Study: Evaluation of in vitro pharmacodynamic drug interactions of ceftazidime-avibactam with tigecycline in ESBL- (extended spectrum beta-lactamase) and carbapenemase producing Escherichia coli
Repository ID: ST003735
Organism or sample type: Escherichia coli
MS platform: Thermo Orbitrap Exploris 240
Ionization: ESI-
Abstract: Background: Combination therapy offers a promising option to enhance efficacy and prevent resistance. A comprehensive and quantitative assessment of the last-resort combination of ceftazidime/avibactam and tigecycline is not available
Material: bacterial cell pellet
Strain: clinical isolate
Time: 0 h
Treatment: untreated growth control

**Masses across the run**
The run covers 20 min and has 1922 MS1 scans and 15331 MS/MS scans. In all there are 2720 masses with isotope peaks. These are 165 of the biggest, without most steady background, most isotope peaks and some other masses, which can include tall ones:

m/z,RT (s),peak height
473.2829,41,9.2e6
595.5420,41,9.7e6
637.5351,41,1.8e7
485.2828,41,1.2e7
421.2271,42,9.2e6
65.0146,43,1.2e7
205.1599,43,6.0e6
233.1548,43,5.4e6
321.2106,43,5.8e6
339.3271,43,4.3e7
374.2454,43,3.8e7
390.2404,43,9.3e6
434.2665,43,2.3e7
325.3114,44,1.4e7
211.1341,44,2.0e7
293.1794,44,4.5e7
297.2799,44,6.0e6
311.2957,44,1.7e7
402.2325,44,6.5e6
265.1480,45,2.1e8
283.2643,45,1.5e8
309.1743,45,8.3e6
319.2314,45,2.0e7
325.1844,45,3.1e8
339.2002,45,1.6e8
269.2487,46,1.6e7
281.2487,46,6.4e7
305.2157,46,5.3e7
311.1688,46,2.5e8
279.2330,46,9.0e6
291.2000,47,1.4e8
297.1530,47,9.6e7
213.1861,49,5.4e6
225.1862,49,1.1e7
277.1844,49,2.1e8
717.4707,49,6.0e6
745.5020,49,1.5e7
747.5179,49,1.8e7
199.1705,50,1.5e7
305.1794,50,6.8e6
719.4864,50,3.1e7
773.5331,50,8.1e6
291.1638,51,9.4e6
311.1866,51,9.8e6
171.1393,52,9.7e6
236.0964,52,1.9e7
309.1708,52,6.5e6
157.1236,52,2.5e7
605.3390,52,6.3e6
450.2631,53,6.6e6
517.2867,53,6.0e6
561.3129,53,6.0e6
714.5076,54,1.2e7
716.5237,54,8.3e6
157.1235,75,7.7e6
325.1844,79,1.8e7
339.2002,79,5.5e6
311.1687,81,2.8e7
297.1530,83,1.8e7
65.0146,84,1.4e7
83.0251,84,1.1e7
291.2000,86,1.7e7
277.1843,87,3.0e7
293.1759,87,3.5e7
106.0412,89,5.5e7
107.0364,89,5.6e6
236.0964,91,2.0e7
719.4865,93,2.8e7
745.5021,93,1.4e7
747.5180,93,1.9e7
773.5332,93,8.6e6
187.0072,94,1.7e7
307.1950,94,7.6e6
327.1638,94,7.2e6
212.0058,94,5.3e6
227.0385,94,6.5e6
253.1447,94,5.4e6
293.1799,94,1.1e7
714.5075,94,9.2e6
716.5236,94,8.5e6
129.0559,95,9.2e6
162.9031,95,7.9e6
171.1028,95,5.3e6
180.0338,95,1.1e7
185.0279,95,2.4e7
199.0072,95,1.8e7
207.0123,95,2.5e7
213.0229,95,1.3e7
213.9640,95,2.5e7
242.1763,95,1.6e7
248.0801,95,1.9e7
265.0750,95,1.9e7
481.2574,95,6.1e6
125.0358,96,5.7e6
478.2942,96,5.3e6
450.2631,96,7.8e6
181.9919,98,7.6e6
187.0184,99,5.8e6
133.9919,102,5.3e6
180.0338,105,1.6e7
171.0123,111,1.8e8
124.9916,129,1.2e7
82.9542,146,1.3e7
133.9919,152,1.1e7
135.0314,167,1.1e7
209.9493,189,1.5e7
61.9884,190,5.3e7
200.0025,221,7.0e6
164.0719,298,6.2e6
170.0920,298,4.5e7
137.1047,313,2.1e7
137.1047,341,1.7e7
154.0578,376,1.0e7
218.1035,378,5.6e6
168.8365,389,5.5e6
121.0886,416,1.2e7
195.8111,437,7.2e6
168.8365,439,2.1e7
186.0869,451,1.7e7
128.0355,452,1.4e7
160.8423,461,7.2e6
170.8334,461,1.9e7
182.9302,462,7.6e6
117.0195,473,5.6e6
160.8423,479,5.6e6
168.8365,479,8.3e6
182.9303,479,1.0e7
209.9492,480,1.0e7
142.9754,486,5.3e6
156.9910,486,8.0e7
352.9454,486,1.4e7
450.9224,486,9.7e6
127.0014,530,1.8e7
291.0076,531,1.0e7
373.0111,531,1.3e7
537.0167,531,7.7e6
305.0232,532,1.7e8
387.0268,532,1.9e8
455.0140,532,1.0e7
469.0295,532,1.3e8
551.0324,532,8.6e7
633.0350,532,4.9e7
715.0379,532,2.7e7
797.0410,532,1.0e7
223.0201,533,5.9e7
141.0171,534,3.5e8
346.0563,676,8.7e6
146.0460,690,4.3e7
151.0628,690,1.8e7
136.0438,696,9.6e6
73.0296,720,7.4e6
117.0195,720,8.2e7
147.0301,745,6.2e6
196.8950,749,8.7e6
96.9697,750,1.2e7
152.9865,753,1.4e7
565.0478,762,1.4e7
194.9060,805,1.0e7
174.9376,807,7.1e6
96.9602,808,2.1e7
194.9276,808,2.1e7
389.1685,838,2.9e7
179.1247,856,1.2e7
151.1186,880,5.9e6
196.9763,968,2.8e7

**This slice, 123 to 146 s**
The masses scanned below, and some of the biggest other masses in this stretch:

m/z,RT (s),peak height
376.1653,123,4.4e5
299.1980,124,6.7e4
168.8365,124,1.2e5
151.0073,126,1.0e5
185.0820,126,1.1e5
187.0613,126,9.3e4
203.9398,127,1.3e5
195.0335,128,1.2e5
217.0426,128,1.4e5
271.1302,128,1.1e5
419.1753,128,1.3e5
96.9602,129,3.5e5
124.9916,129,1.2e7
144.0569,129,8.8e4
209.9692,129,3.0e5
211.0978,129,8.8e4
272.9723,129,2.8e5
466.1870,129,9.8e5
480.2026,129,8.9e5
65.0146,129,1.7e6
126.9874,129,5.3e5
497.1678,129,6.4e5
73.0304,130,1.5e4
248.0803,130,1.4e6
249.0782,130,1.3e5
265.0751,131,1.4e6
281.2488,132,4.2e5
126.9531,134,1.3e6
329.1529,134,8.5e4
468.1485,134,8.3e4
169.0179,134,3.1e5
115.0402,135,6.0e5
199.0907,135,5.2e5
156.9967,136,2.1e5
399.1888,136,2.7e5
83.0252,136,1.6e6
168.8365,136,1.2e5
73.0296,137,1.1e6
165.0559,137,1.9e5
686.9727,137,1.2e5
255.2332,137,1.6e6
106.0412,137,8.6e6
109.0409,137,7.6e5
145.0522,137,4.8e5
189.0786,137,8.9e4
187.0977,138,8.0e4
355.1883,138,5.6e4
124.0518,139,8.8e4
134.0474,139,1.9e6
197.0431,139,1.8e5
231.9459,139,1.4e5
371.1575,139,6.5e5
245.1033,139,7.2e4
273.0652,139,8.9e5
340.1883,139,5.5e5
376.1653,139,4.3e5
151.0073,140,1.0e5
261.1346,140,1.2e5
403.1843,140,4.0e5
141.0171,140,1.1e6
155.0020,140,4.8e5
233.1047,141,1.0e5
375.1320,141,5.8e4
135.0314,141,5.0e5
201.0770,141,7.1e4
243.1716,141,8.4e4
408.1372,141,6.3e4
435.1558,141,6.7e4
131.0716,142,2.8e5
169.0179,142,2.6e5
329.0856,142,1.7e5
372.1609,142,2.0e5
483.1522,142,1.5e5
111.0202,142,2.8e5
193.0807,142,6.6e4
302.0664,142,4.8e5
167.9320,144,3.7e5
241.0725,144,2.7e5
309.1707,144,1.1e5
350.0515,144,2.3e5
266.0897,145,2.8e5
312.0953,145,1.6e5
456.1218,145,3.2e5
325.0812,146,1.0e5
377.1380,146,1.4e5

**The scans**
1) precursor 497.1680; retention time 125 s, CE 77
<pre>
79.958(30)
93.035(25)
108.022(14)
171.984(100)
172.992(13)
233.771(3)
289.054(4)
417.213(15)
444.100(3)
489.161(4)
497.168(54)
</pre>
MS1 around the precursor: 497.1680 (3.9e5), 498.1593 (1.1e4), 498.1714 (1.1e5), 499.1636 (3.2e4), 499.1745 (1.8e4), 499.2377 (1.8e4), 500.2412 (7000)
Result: Ion C24H33O7S2-, likely [M-H]- of C24H34O7S2; structure open. Estimated probability 0.99. Class: Benzene and substituted derivatives.
Peak assignments: m/z 497.168 C24H33O7S2- precursor; m/z 172.992 C6H5O4S-; m/z 171.984 C6H4O4S-•; m/z 108.022 C6H4O2-•; m/z 93.035 C6H5O-
Candidates for C24H34O7S2 [M-H]-, with the chance of each: 22% 4-dodecyl-2-(4-sulfophenoxy)benzenesulfonic acid, CCCCCCCCCCCCc1ccc(S(=O)(=O)O)c(Oc2ccc(S(=O)(=O)O)cc2)c1; 7% 2-dodecyl-4-(4-sulfophenoxy)benzenesulfonic acid, CCCCCCCCCCCCc1cc(Oc2ccc(S(=O)(=O)O)cc2)ccc1S(=O)(=O)O; 7% 2-dodecyl-6-(4-sulfophenoxy)benzenesulfonic acid, CCCCCCCCCCCCc1cccc(Oc2ccc(S(=O)(=O)O)cc2)c1S(=O)(=O)O; 5% 2-dodecyl-3-(2-sulfophenoxy)benzenesulfonic acid, CCCCCCCCCCCCc1c(Oc2ccccc2S(=O)(=O)O)cccc1S(=O)(=O)O; 4% 5-dodecyl-2-(4-sulfophenoxy)benzenesulfonic acid, CCCCCCCCCCCCc1ccc(Oc2ccc(S(=O)(=O)O)cc2)c(S(=O)(=O)O)c1; 55% something else

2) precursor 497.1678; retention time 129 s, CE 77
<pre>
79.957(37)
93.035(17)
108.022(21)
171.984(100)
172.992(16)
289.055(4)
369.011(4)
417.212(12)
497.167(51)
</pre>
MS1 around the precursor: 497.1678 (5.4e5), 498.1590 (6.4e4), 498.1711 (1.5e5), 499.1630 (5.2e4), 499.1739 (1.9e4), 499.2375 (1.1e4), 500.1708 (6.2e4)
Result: Ion C24H33O7S2-, likely [M-H]- of C24H34O7S2; structure open. Estimated probability 0.99. Class: Benzene and substituted derivatives.
Peak assignments: m/z 497.167 C24H33O7S2- precursor; m/z 417.212 C24H33O4S- (loss of SO3); m/z 172.992 C6H5O4S-; m/z 171.984 C6H4O4S-•; m/z 108.022 C6H4O2-•; m/z 93.035 C6H5O-
Candidates for C24H34O7S2 [M-H]-, with the chance of each: 22% 4-dodecyl-2-(4-sulfophenoxy)benzenesulfonic acid, CCCCCCCCCCCCc1ccc(S(=O)(=O)O)c(Oc2ccc(S(=O)(=O)O)cc2)c1; 7% 2-dodecyl-4-(4-sulfophenoxy)benzenesulfonic acid, CCCCCCCCCCCCc1cc(Oc2ccc(S(=O)(=O)O)cc2)ccc1S(=O)(=O)O; 7% 2-dodecyl-6-(4-sulfophenoxy)benzenesulfonic acid, CCCCCCCCCCCCc1cccc(Oc2ccc(S(=O)(=O)O)cc2)c1S(=O)(=O)O; 5% 2-dodecyl-3-(2-sulfophenoxy)benzenesulfonic acid, CCCCCCCCCCCCc1c(Oc2ccccc2S(=O)(=O)O)cccc1S(=O)(=O)O; 4% 5-dodecyl-2-(4-sulfophenoxy)benzenesulfonic acid, CCCCCCCCCCCCc1ccc(Oc2ccc(S(=O)(=O)O)cc2)c(S(=O)(=O)O)c1; 55% something else

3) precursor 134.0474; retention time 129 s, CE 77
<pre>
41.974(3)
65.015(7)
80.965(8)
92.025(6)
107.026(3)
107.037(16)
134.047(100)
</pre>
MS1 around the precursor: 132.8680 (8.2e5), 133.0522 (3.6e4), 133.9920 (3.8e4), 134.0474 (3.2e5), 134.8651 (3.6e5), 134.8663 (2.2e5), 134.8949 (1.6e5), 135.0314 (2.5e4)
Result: Ion formula C5H4N5-; adduct and structure open. Estimated probability 1.00.
Peak assignments: m/z 134.047 C5H4N5- precursor; m/z 107.037 C4H3N4- (loss of HCN); m/z 92.025 C4H2N3- (loss of CH2N2); m/z 65.015 C3HN2- (loss of C2H3N3)

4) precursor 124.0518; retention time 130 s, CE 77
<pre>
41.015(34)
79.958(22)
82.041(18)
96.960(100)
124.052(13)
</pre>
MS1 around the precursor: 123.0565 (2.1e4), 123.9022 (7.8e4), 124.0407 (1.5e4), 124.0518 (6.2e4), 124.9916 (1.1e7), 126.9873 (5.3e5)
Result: Ion C5H6N3O-, likely [M-H]- of C5H7N3O; structure open. The spectrum may be mixed.

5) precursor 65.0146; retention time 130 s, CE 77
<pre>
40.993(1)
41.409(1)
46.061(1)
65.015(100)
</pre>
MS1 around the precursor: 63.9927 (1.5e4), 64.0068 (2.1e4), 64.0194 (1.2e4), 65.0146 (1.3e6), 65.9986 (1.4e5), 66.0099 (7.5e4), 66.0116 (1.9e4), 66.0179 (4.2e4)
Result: Best ion formula, uncertain: C3HN2-. This scan alone may not settle the call.

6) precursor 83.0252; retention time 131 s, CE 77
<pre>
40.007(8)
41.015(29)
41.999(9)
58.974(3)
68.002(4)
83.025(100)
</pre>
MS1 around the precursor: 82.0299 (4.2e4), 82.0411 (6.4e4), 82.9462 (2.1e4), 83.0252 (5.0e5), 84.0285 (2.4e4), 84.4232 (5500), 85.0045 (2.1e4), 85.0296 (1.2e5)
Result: Ion C3H3N2O-, likely [M-H]- of C3H4N2O; structure open. Estimated probability 0.96.
Peak assignments: m/z 83.025 C3H3N2O- precursor; m/z 68.002 C2N2O-•; m/z 41.999 CNO- (loss of C2H3N)
Candidates for C3H4N2O [M-H]-, with the chance of each: 43% N-cyanoacetamide, CC(=O)NC#N; 57% something else

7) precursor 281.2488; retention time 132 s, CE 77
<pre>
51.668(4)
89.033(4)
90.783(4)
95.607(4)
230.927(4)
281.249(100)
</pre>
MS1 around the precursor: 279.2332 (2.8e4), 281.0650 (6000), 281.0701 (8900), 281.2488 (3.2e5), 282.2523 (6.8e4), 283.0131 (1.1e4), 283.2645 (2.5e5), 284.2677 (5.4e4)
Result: Ion formula C18H33O2-; adduct and structure open. This scan alone may not settle the call.

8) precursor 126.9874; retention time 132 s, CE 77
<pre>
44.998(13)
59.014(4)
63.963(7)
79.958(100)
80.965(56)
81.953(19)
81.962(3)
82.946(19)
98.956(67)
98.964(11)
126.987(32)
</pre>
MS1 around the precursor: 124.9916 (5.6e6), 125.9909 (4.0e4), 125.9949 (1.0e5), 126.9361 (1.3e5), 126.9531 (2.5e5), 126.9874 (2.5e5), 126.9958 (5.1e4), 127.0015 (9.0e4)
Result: Reads as inorganic or metal-containing ion. Estimated probability 0.80. The spectrum may be mixed.

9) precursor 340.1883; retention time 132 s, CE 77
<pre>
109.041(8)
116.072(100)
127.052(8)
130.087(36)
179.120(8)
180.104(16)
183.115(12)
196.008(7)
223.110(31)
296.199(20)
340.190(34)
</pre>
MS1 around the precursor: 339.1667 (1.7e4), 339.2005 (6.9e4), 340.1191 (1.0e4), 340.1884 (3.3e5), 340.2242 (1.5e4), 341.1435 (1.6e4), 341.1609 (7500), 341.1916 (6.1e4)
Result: Ion formula C16H26N3O5-; adduct and structure open. Estimated probability 0.99.
Peak assignments: m/z 340.190 C16H26N3O5- precursor; m/z 296.199 C15H26N3O3- (loss of CO2); m/z 223.110 C11H15N2O3-; m/z 183.115 C9H15N2O2-; m/z 180.104 C10H14NO2-; m/z 179.120 C10H15N2O-; m/z 130.087 C6H12NO2-; m/z 127.052 C5H7N2O2-; m/z 116.072 C5H10NO2-; m/z 109.041 C5H5N2O-

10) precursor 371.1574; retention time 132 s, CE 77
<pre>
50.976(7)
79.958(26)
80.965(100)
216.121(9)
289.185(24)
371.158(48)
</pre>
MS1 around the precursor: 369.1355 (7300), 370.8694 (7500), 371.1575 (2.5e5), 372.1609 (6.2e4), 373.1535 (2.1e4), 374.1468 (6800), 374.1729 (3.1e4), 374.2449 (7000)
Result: Ion formula C15H31O6S2-; adduct and structure open. Estimated probability 0.99.
Peak assignments: m/z 371.158 C15H31O6S2- precursor; m/z 289.185 C15H29O3S- (loss of H2O3S); m/z 80.965 HO3S-

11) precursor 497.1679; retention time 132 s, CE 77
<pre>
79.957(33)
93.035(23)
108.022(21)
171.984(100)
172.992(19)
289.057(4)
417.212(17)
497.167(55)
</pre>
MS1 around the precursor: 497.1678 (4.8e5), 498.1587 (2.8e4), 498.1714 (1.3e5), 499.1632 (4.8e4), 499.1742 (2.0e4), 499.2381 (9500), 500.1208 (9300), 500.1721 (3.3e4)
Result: Ion C24H33O7S2-, likely [M-H]- of C24H34O7S2; structure open. Estimated probability 0.99. Class: Benzene and substituted derivatives.
Peak assignments: m/z 497.167 C24H33O7S2- precursor; m/z 417.212 C24H33O4S- (loss of SO3); m/z 172.992 C6H5O4S-; m/z 171.984 C6H4O4S-•; m/z 108.022 C6H4O2-•; m/z 93.035 C6H5O-
Candidates for C24H34O7S2 [M-H]-, with the chance of each: 22% 4-dodecyl-2-(4-sulfophenoxy)benzenesulfonic acid, CCCCCCCCCCCCc1ccc(S(=O)(=O)O)c(Oc2ccc(S(=O)(=O)O)cc2)c1; 7% 2-dodecyl-4-(4-sulfophenoxy)benzenesulfonic acid, CCCCCCCCCCCCc1cc(Oc2ccc(S(=O)(=O)O)cc2)ccc1S(=O)(=O)O; 7% 2-dodecyl-6-(4-sulfophenoxy)benzenesulfonic acid, CCCCCCCCCCCCc1cccc(Oc2ccc(S(=O)(=O)O)cc2)c1S(=O)(=O)O; 5% 2-dodecyl-3-(2-sulfophenoxy)benzenesulfonic acid, CCCCCCCCCCCCc1c(Oc2ccccc2S(=O)(=O)O)cccc1S(=O)(=O)O; 4% 5-dodecyl-2-(4-sulfophenoxy)benzenesulfonic acid, CCCCCCCCCCCCc1ccc(Oc2ccc(S(=O)(=O)O)cc2)c(S(=O)(=O)O)c1; 55% something else

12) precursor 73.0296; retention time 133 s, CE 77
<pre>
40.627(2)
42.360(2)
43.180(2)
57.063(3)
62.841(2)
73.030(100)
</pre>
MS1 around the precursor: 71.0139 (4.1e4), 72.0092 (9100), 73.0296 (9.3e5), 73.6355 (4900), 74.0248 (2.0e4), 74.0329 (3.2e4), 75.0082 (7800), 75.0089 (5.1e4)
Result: Ion formula C3H5O2-; adduct and structure open. This scan alone may not settle the call.

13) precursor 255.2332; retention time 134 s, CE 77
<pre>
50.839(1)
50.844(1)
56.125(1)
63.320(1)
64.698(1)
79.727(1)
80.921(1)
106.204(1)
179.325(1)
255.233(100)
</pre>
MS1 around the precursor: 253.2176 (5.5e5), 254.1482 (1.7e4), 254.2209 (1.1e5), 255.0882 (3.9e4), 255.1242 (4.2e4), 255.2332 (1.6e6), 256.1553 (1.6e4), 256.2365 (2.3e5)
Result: Best ion formula, uncertain: C16H31O2-. This scan alone may not settle the call.

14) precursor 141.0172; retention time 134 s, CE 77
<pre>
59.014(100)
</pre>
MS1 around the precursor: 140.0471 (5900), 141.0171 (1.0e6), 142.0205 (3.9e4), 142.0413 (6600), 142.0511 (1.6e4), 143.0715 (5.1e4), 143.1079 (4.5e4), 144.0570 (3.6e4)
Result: Best ion formula, uncertain: C4H6NaO4-. This ion alone may not settle the call. Estimated probability 0.88.
Peak assignments: m/z 59.014 C2H3O2- (loss of C2H3NaO2)

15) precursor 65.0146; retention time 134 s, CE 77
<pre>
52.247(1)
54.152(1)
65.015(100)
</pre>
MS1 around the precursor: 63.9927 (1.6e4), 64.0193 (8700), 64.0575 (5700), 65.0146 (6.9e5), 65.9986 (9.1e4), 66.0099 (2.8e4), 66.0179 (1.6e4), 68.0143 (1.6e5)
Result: Ion formula C3HN2-; adduct and structure open. This scan alone may not settle the call.

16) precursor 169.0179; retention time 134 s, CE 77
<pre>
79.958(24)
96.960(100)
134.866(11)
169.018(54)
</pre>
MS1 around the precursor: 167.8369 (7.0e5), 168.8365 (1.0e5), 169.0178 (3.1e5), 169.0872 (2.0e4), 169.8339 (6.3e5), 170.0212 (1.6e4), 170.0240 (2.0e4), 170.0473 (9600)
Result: Ion C4H9O5S-, likely [M-H]- of C4H10O5S; structure open. Estimated probability 0.83.
Peak assignments: m/z 169.018 C4H9O5S- precursor; m/z 96.960 HO4S- (loss of C4H8O)
Candidates for C4H10O5S [M-H]-, with the chance of each: 37% 2,3-dihydroxybutane-1-sulfonic acid, CC(O)C(O)CS(=O)(=O)O; 63% something else

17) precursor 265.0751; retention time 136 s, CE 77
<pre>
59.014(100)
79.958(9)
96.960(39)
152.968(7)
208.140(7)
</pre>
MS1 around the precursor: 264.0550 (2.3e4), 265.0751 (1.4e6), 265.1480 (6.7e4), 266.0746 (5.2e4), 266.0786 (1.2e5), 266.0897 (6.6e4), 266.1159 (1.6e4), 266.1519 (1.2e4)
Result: Best ion formula, uncertain: C10H17O6S-. This scan alone may not settle the call. Estimated probability 0.87.
Peak assignments: m/z 96.960 HO4S-; m/z 59.014 C2H3O2-

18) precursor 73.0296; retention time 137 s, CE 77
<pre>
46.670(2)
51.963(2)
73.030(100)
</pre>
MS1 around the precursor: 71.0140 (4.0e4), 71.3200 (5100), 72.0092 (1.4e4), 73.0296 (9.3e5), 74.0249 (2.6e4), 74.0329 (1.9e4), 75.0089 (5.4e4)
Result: Ion formula C3H5O2-; adduct and structure open. This scan alone may not settle the call.

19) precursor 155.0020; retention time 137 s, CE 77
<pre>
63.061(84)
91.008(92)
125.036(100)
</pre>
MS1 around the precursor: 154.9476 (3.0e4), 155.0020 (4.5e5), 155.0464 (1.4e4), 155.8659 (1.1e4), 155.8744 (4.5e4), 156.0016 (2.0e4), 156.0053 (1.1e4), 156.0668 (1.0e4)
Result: Best ion formula, uncertain: C3H7O5S-. This scan alone may not settle the call.

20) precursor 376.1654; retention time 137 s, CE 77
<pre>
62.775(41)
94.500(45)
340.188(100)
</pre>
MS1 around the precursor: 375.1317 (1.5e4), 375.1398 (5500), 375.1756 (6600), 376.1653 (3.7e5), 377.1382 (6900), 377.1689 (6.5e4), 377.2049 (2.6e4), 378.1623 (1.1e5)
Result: Comes out with scan 9, and the two masses fit one molecule, C16H27N3O5, as [M-H]- there and [M+Cl]- here. That would make the ion C16H27ClN3O5-.
Peak assignments: m/z 340.188 C16H26N3O5- (loss of HCl)

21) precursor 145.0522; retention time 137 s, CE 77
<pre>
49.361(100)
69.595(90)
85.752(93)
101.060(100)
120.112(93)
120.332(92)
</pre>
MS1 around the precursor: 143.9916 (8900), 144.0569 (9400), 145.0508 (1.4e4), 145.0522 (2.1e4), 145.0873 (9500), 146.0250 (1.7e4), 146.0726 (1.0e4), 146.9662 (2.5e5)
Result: Ion formula C7H5N4-; adduct and structure open. This scan alone may not settle the call. Much of the strong signal is not assigned to this ion. The spectrum may be mixed.

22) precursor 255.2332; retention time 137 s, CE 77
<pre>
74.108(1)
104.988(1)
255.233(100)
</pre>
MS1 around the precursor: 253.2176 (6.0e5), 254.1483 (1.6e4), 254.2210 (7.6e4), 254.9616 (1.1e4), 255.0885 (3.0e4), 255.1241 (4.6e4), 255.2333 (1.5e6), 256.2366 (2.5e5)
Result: Ion formula C16H31O2-; adduct and structure open. This scan alone may not settle the call.

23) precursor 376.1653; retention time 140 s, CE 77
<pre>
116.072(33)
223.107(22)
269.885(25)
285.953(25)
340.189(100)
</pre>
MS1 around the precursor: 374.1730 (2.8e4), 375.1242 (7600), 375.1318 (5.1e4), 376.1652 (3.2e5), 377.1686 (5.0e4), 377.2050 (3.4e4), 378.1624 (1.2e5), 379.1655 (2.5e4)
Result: Elutes with scan 9, and the two masses fit one molecule, C16H27N3O5, as [M-H]- there and [M+Cl]- here. So this ion is probably C16H27ClN3O5-.
Peak assignments: m/z 340.189 C16H26N3O5- (loss of HCl); m/z 116.072 C5H10NO2-

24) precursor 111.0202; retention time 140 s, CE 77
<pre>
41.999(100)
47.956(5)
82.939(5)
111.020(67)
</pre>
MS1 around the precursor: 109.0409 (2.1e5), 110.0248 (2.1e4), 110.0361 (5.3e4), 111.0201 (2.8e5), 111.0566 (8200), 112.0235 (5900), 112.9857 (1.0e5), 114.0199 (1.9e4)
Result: Ion formula C4H3N2O2-; adduct and structure open. Estimated probability 1.00.
Peak assignments: m/z 111.020 C4H3N2O2- precursor; m/z 41.999 CNO- (loss of C3H3NO)

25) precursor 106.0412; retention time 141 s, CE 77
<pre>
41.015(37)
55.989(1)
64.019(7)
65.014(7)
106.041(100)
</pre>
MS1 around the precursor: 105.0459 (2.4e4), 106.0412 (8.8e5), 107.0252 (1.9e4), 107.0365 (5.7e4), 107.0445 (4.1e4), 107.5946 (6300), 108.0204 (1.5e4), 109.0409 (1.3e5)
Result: Ion formula C5H4N3-; adduct and structure open. May be an in-source fragment. Estimated probability 1.00.
Peak assignments: m/z 106.041 C5H4N3- precursor; m/z 65.014 C3HN2- (loss of C2H3N); m/z 64.019 C4H2N- (loss of CH2N2)

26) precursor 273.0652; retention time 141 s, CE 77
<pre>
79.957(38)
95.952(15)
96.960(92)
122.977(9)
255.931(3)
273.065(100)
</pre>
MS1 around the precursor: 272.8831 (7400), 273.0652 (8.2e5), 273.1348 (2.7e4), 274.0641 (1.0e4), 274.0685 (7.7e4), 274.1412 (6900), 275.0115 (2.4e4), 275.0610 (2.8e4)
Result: Reads as calcium adduct ion (CaC10H17O6-). Estimated probability 0.52.

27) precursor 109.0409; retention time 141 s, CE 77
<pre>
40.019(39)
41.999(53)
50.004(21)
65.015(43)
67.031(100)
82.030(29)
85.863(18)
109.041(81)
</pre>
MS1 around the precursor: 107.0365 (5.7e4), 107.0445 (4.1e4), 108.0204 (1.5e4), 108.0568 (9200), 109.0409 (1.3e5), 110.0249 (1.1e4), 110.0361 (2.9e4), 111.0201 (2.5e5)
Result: Ion C5H5N2O-, likely [M-H]- of C5H6N2O; structure open. Estimated probability 0.98.
Peak assignments: m/z 109.041 C5H5N2O- precursor; m/z 82.030 C4H4NO- (loss of HCN); m/z 67.031 C3H3N2- (loss of C2H2O); m/z 65.015 C3HN2- (loss of C2H4O); m/z 50.004 C3N- (loss of C2H5NO); m/z 41.999 CNO- (loss of C4H5N); m/z 40.019 C2H2N- (loss of C3H3NO)
Candidates for C5H6N2O [M-H]-, with the chance of each: 30% N-[(Z)-2-cyanoethenyl]acetamide, CC(=O)NC=CC#N; 8% N-(1-cyanoethenyl)acetamide, C=C(C#N)NC(C)=O; 62% something else

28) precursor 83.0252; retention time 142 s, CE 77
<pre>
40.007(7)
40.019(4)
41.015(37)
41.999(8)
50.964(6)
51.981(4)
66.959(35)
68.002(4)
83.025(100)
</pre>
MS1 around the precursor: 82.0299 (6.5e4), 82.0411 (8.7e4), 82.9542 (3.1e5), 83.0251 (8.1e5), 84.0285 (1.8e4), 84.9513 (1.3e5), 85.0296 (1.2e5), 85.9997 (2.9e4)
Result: Ion C3H3N2O-, likely [M-H]- of C3H4N2O; structure open. Estimated probability 0.98.
Peak assignments: m/z 83.025 C3H3N2O- precursor; m/z 68.002 C2N2O-•; m/z 41.999 CNO- (loss of C2H3N); m/z 40.019 C2H2N- (loss of HNCO)
Candidates for C3H4N2O [M-H]-, with the chance of each: 24% N-cyanoacetamide, CC(=O)NC#N; 76% something else

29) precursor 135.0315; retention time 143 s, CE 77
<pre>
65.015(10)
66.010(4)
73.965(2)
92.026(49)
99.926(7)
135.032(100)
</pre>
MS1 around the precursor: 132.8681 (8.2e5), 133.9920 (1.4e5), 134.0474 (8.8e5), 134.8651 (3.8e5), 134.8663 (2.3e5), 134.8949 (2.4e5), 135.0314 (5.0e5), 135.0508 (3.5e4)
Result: Ion formula C5H3N4O-; adduct and structure open. Estimated probability 1.00. Class: Imidazopyrimidines.
Peak assignments: m/z 135.032 C5H3N4O- precursor; m/z 92.026 C4H2N3- (loss of HNCO); m/z 65.015 C3HN2- (loss of C2H2N2O)

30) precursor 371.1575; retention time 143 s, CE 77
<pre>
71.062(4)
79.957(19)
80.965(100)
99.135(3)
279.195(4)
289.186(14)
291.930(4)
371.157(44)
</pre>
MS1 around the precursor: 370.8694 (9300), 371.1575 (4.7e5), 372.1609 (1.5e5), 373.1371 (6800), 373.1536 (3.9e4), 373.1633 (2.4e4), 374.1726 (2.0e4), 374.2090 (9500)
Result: Ion C15H31O6S2-, likely [M-H]- of C15H32O6S2; structure open. Estimated probability 0.99.
Peak assignments: m/z 371.157 C15H31O6S2- precursor; m/z 80.965 HO3S-
Candidates for C15H32O6S2 [M-H]-, with the chance of each: 6% pentadecane-7,8-disulfonic acid, CCCCCCCC(C(CCCCCC)S(=O)(=O)O)S(=O)(=O)O; 5% CCCCCCCCCCCCCC(CS(=O)(=O)O)S(=O)(=O)O (in silico); 89% something else

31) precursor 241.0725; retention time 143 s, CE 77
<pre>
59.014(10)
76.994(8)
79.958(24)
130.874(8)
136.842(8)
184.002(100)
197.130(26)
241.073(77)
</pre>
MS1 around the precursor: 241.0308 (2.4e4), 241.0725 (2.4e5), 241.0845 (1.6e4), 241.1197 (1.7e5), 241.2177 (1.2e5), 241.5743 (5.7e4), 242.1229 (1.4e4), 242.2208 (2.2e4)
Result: Candidate ion formulas, none certain: C11H13O6-, score 0.43. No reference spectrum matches. The spectrum may be mixed.

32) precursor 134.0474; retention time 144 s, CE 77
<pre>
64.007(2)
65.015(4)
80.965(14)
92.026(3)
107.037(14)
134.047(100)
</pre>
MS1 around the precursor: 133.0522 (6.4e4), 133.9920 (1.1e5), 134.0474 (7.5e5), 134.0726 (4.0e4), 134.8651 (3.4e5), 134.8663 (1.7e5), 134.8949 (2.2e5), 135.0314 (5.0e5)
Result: Ion formula C5H4N5-; adduct and structure open. May be an in-source fragment. Estimated probability 1.00.
Peak assignments: m/z 134.047 C5H4N5- precursor; m/z 107.037 C4H3N4- (loss of HCN); m/z 92.026 C4H2N3- (loss of CH2N2); m/z 65.015 C3HN2- (loss of C2H3N3); m/z 64.007 C3N2-•

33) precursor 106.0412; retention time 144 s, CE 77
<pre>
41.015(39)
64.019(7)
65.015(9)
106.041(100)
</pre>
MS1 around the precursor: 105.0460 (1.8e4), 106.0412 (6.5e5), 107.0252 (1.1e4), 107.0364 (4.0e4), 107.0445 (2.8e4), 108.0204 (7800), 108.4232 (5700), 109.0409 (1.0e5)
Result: Ion C5H4N3-, likely [M-H]- of C5H5N3; structure open. Estimated probability 0.90.
Peak assignments: m/z 106.041 C5H4N3- precursor; m/z 65.015 C3HN2- (loss of C2H3N); m/z 64.019 C4H2N- (loss of CH2N2)
Candidates for C5H5N3 [M-H]-, with the chance of each: 11% 5-ethynyl-1H-imidazol-2-amine, C#Cc1cnc(N)[nH]1; 4% CC(CC#N)=NC#N (in silico); 85% something else

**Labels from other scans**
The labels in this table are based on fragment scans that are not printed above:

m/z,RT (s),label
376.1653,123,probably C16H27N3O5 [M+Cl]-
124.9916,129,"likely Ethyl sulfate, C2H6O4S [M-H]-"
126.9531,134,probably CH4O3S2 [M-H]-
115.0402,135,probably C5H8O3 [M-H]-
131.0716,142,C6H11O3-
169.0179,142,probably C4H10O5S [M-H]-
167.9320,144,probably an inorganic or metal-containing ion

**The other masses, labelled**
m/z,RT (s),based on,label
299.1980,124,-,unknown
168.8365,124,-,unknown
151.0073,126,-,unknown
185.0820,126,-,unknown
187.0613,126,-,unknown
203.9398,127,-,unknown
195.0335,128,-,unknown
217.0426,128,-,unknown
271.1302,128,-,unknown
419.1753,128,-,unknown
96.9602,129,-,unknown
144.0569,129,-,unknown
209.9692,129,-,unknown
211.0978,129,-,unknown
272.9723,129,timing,probably [2M+Na-2H]- of the molecule that gives 124.9916 (likely Ethyl sulfate)
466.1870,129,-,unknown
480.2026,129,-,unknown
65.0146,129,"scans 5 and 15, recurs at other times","tentatively C3HN2- (perhaps background, or a peak's tail)"
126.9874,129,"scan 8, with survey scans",probably an isotope peak of 124.9916
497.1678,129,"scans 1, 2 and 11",probably C24H34O7S2 [M-H]-
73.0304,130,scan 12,probably C3H5O2-
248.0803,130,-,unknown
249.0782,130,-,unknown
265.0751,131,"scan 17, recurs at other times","tentatively C10H17O6S- (perhaps background, or a peak's tail)"
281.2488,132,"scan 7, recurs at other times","probably C18H33O2- (perhaps background, or a peak's tail)"
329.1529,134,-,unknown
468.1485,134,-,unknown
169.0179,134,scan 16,probably C4H10O5S [M-H]-
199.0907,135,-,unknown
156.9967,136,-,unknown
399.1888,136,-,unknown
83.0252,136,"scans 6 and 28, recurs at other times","probably C3H4N2O [M-H]- (perhaps background, or a peak's tail)"
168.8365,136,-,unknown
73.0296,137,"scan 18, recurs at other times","probably C3H5O2- (perhaps background, or a peak's tail)"
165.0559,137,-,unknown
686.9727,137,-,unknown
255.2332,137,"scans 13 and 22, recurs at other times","tentatively C16H31O2- (perhaps background, or a peak's tail)"
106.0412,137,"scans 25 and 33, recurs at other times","probably C5H5N3 [M-H]- (perhaps background, or a peak's tail)"
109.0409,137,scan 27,probably C5H6N2O [M-H]-
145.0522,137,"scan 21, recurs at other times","probably C7H5N4- (the spectrum may be mixed) (perhaps background, or a peak's tail)"
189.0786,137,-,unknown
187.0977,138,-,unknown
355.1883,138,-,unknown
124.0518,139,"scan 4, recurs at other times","probably C5H7N3O [M-H]- (the spectrum may be mixed) (perhaps background, or a peak's tail)"
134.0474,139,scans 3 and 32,C5H4N5-
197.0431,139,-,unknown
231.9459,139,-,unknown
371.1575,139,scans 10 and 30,probably C15H32O6S2 [M-H]-
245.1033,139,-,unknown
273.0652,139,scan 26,probably a calcium adduct ion
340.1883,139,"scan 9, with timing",probably [M-H]- of the molecule that gives 376.1653 (C16H27N3O5)
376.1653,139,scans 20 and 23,probably C16H27N3O5 [M+Cl]-
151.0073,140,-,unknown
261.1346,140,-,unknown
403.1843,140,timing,probably [M+NO3]- of the molecule that gives 376.1653 (C16H27N3O5)
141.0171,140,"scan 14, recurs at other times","tentatively C4H6NaO4- (perhaps background, or a peak's tail)"
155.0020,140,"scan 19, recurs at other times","tentatively C3H7O5S- (perhaps background, or a peak's tail)"
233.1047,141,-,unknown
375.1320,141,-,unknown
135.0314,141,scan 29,C5H3N4O-
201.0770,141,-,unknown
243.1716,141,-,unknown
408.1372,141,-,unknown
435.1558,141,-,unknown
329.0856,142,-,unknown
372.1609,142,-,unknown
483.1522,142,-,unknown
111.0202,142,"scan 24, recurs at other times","C4H3N2O2- (perhaps background, or a peak's tail)"
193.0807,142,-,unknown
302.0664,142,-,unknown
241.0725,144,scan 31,unknown
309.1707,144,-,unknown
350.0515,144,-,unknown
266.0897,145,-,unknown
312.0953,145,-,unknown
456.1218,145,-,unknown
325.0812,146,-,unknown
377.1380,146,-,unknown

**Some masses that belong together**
- At 129 s, 2 masses probably come from one molecule, likely Ethyl sulfate (C2H6O4S): 124.9916 [M-H]- and 272.9723 [2M+Na-2H]-.
- At 139 s, 3 masses probably come from one molecule, C16H27N3O5: 376.1653 [M+Cl]-, 340.1883 [M-H]- and 403.1843 [M+NO3]-.